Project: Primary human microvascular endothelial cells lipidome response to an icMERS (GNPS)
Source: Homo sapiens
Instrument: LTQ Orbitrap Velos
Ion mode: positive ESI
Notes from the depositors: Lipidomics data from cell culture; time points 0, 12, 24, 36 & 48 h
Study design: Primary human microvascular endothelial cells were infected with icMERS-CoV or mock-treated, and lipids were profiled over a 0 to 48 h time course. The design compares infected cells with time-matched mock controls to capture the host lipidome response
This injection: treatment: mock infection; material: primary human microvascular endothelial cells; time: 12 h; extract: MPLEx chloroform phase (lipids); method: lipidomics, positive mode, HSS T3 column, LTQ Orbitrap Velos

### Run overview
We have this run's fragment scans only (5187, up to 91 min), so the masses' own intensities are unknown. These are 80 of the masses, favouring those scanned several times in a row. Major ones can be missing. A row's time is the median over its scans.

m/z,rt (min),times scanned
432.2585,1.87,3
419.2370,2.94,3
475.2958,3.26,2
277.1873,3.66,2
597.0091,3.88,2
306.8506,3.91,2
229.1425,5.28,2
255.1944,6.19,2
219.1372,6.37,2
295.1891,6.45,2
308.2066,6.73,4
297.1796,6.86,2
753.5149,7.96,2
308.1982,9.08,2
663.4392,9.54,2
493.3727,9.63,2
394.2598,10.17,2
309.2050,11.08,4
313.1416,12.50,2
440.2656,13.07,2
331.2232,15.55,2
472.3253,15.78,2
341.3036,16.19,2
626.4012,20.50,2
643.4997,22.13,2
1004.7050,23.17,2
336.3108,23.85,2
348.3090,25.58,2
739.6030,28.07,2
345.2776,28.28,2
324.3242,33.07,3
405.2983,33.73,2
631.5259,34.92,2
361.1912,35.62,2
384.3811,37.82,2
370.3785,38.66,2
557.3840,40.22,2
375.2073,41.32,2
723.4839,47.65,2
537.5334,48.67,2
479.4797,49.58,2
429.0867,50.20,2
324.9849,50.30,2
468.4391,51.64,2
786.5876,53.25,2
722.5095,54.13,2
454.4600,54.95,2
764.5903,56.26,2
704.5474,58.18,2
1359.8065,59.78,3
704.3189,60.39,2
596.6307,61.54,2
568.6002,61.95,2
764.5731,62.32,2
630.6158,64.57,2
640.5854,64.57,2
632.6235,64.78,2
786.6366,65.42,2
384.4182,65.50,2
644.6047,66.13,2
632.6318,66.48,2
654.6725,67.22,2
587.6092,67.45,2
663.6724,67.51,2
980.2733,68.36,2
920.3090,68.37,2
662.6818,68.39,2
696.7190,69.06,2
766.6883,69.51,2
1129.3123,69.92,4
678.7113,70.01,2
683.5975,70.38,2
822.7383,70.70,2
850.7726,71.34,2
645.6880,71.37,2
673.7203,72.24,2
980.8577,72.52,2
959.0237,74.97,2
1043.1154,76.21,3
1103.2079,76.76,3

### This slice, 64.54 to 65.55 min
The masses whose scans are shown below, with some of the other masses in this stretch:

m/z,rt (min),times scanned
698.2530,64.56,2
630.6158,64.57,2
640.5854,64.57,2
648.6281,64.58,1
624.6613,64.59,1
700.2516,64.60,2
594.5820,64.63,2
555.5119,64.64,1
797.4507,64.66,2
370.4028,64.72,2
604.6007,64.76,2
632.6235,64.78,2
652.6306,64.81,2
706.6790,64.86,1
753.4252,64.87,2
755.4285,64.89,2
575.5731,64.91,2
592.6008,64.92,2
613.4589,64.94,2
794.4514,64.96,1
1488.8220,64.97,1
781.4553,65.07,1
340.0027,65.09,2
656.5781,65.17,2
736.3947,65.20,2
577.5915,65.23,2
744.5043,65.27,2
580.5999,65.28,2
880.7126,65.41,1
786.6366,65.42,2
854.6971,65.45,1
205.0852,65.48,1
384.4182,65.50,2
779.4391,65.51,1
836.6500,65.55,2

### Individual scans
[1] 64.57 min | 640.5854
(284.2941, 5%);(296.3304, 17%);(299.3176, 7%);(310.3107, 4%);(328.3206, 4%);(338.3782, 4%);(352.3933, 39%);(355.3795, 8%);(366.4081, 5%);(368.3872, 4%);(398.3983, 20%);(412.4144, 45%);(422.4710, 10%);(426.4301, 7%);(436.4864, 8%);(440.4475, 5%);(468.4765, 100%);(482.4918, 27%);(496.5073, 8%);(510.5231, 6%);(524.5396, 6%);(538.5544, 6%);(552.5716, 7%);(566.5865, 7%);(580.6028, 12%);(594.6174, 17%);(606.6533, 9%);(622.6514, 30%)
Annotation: Ion formula C39H78NO5+; adduct and structure open. (p = 0.99). Class: Glycerolipids.
Fragment ions:
  566.5865 = C37H76NO2+ (loss of C2H2O3)
  552.5716 = C36H74NO2+ (loss of C3H4O3)
  538.5544 = C35H72NO2+
  524.5396 = C34H70NO2+
  510.5231 = C33H68NO2+
  496.5073 = C32H66NO2+
  482.4918 = C31H64NO2+
  468.4765 = C30H62NO2+
  436.4864 = C30H62N+
  426.4301 = C27H56NO2+
  422.4710 = C29H60N+
  412.4144 = C26H54NO2+
  398.3983 = C25H52NO2+
  368.3872 = C24H50NO+
  366.4081 = C25H52N+
  352.3933 = C24H50N+
  338.3782 = C23H48N+
  328.3206 = C20H42NO2+
  310.3107 = C20H40NO+
  296.3304 = C20H42N+
  284.2941 = C18H38NO+

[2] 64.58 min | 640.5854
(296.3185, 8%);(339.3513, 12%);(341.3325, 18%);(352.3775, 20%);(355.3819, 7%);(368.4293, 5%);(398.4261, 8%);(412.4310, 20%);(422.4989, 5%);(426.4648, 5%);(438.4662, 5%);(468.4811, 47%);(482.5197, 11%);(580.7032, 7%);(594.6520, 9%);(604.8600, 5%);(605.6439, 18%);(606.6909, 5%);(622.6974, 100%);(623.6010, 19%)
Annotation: Tentative composition C39H78NO5+. Some main peaks are unassigned, so the spectrum may be mixed.

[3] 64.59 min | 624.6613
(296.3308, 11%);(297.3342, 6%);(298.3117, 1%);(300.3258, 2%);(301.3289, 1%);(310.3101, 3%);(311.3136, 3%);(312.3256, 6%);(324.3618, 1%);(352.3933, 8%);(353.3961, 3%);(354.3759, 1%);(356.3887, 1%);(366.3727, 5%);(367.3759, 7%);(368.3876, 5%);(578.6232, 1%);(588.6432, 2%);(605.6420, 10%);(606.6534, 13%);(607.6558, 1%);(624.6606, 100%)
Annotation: Ion C41H86NO2+, likely [M+H]+ of C41H85NO2; structure open. (p = 0.71).
Fragment ions:
  624.6606 = C41H86NO2+ (precursor)
  606.6534 = C41H84NO+ (loss of H2O)
  588.6432 = C41H82N+ (loss of 2 H2O)
  578.6232 = C39H80NO+ (loss of C2H6O)
  368.3876 = C24H50NO+
  356.3887 = C23H50NO+
  352.3933 = C24H50N+
  324.3618 = C22H46N+
  312.3256 = C20H42NO+
  310.3101 = C20H40NO+
  300.3258 = C19H42NO+
  296.3308 = C20H42N+

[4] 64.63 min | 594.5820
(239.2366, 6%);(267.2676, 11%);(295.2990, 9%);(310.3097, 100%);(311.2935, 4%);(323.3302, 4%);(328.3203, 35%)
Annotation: Ion C38H76NO3+, likely [M+H]+ of C38H75NO3; structure open. (p = 0.97). Class: Fatty Acyls.
Possible structures for C38H75NO3 [M+H]+ (probability):
  2-(octadecanoylamino)ethyl octadecanoate, CCCCCCCCCCCCCCCCCC(=O)NCCOC(=O)CCCCCCCCCCCCCCCCC, p=18%
  N-(2-hydroxyethyl)-N-octadecanoyloctadecanamide, CCCCCCCCCCCCCCCCCC(=O)N(CCO)C(=O)CCCCCCCCCCCCCCCCC, p=3%
  none of these, p=79%
Fragment ions:
  328.3203 = C20H42NO2+
  323.3302 = C22H43O+
  311.2935 = C20H39O2+
  310.3097 = C20H40NO+
  295.2990 = C20H39O+
  267.2676 = C18H35O+
  239.2366 = C16H31O+

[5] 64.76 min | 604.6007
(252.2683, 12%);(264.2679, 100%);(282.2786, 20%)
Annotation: Cer 18:1;O2/22:0, C40H79NO3, [M+H-H2O]+; ceramide by its class-specific fragments.
Fragment ions:
  282.2786 = C18H36NO+
  264.2679 = C18H34N+
  252.2683 = C17H34N+

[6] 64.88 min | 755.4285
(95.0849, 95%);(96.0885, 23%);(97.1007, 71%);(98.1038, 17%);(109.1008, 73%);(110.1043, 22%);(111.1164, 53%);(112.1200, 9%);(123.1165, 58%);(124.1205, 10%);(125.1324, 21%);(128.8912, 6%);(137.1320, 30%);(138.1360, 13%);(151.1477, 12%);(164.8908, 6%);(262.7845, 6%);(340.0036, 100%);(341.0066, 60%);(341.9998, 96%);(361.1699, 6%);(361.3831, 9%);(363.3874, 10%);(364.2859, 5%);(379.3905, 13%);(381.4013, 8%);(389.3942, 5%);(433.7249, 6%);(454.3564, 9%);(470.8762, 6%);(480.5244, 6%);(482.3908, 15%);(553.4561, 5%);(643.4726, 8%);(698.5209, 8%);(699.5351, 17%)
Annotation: Low-mass fragments fit 151.1477 C11H19+, 137.1320 C10H17+, 125.1324 C9H17+, 123.1165 C9H15+, 111.1164 C8H15+, 109.1008 C8H13+, 97.1007 C7H13+, 95.0849 C7H11+. Tentative formulas, best first: C38H63N2O13+, score 0.09.

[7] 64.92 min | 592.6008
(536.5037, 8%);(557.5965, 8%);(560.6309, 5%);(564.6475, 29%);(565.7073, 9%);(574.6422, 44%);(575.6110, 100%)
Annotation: Tentative composition C39H78NO2+. This scan alone may not settle the call. Some main peaks are unassigned, so the spectrum may be mixed.

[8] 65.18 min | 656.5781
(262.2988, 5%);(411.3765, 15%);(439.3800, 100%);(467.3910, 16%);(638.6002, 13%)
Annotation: [M+NH4]+ of TG 36:0, C39H74O6 (rule-based lipid annotation).

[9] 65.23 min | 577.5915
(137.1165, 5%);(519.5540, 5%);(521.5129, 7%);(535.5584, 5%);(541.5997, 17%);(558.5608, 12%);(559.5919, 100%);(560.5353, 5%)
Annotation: Tentative composition C39H77O2+. This scan alone may not settle the call.

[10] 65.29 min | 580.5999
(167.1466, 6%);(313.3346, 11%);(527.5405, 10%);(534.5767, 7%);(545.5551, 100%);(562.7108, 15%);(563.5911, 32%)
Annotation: Tentative composition C38H78NO2+. This scan alone may not settle the call.

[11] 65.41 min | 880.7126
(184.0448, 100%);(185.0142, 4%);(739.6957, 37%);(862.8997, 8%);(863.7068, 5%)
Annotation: Tentative composition C52H99NO7P+.

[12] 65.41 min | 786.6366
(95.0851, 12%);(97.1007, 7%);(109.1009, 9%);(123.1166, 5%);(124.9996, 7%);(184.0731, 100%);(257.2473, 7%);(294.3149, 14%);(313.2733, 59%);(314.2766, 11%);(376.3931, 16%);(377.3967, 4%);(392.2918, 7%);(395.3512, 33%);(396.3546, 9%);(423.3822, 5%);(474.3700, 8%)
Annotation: Ion formula C45H89NO7P+; adduct and structure open. (p = 1.00). Class: Glycerophospholipids.
Fragment ions:
  474.3700 = C26H53NO4P+
  423.3822 = C27H51O3+
  395.3512 = C25H47O3+
  376.3931 = C26H50N+
  313.2733 = C19H37O3+
  294.3149 = C20H40N+
  257.2473 = C16H33O2+
  184.0731 = C5H15NO4P+
  124.9996 = C2H6O4P+
  123.1166 = C9H15+
  109.1009 = C8H13+
  97.1007 = C7H13+
  95.0851 = C7H11+

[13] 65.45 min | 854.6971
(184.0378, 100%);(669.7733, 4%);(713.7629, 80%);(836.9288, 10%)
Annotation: Tentative composition C50H97NO7P+. (p = 0.51).
Fragment ions:
  184.0378 = C11H6NO2+

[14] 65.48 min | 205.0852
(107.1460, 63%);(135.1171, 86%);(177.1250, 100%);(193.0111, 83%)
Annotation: Tentative composition C12H13O3+. This scan alone may not settle the call.

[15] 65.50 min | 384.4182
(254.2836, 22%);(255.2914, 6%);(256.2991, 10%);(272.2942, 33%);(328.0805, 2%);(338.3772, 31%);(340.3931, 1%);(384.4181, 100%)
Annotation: Ion formula C25H54NO+; adduct and structure open. (p = 0.96).
Fragment ions:
  384.4181 = C25H54NO+ (precursor)
  340.3931 = C23H50N+ (loss of C2H4O)
  338.3772 = C23H48N+ (loss of C2H6O)
  272.2942 = C17H38NO+
  256.2991 = C17H38N+
  254.2836 = C17H36N+

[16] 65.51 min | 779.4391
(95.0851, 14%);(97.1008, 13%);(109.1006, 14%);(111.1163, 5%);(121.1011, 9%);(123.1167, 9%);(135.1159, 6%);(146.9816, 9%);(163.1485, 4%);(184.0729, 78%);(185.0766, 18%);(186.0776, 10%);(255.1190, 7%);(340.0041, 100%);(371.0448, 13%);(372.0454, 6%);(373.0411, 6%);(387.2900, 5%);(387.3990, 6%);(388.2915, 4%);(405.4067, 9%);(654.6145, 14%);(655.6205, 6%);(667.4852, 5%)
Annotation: Low-mass fragments fit 135.1159 C10H15+, 123.1167 C9H15+, 121.1011 C9H13+, 111.1163 C8H15+, 109.1006 C8H13+, 97.1008 C7H13+, 95.0851 C7H11+.

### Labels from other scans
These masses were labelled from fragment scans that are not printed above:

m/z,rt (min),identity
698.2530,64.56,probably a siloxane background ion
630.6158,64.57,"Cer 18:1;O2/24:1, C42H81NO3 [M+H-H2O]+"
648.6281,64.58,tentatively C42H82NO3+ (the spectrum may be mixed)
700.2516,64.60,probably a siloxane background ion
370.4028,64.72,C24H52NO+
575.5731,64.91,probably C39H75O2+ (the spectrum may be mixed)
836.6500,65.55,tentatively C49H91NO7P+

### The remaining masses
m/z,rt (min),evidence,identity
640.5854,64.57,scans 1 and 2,C39H78NO5+
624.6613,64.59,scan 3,probably C41H85NO2 [M+H]+
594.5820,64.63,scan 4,probably C38H75NO3 [M+H]+
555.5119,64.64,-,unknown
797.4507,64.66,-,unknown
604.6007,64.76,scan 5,"Cer 18:1;O2/22:0, C40H79NO3 [M+H-H2O]+"
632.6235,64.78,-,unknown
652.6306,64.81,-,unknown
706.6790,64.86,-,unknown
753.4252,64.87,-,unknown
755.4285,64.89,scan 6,unknown
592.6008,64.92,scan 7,tentatively C39H78NO2+ (the spectrum may be mixed)
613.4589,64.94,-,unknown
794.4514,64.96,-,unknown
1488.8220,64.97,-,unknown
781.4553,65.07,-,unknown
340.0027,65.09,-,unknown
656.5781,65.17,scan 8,"TG 36:0, C39H74O6 [M+NH4]+"
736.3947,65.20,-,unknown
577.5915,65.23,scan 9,tentatively C39H77O2+
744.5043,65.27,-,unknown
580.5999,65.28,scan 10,tentatively C38H78NO2+
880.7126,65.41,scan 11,tentatively C52H99NO7P+
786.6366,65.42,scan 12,C45H89NO7P+
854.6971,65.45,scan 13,tentatively C50H97NO7P+
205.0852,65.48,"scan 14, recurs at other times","tentatively C12H13O3+ (perhaps background, or a peak's tail)"
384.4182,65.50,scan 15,C25H54NO+
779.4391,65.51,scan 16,unknown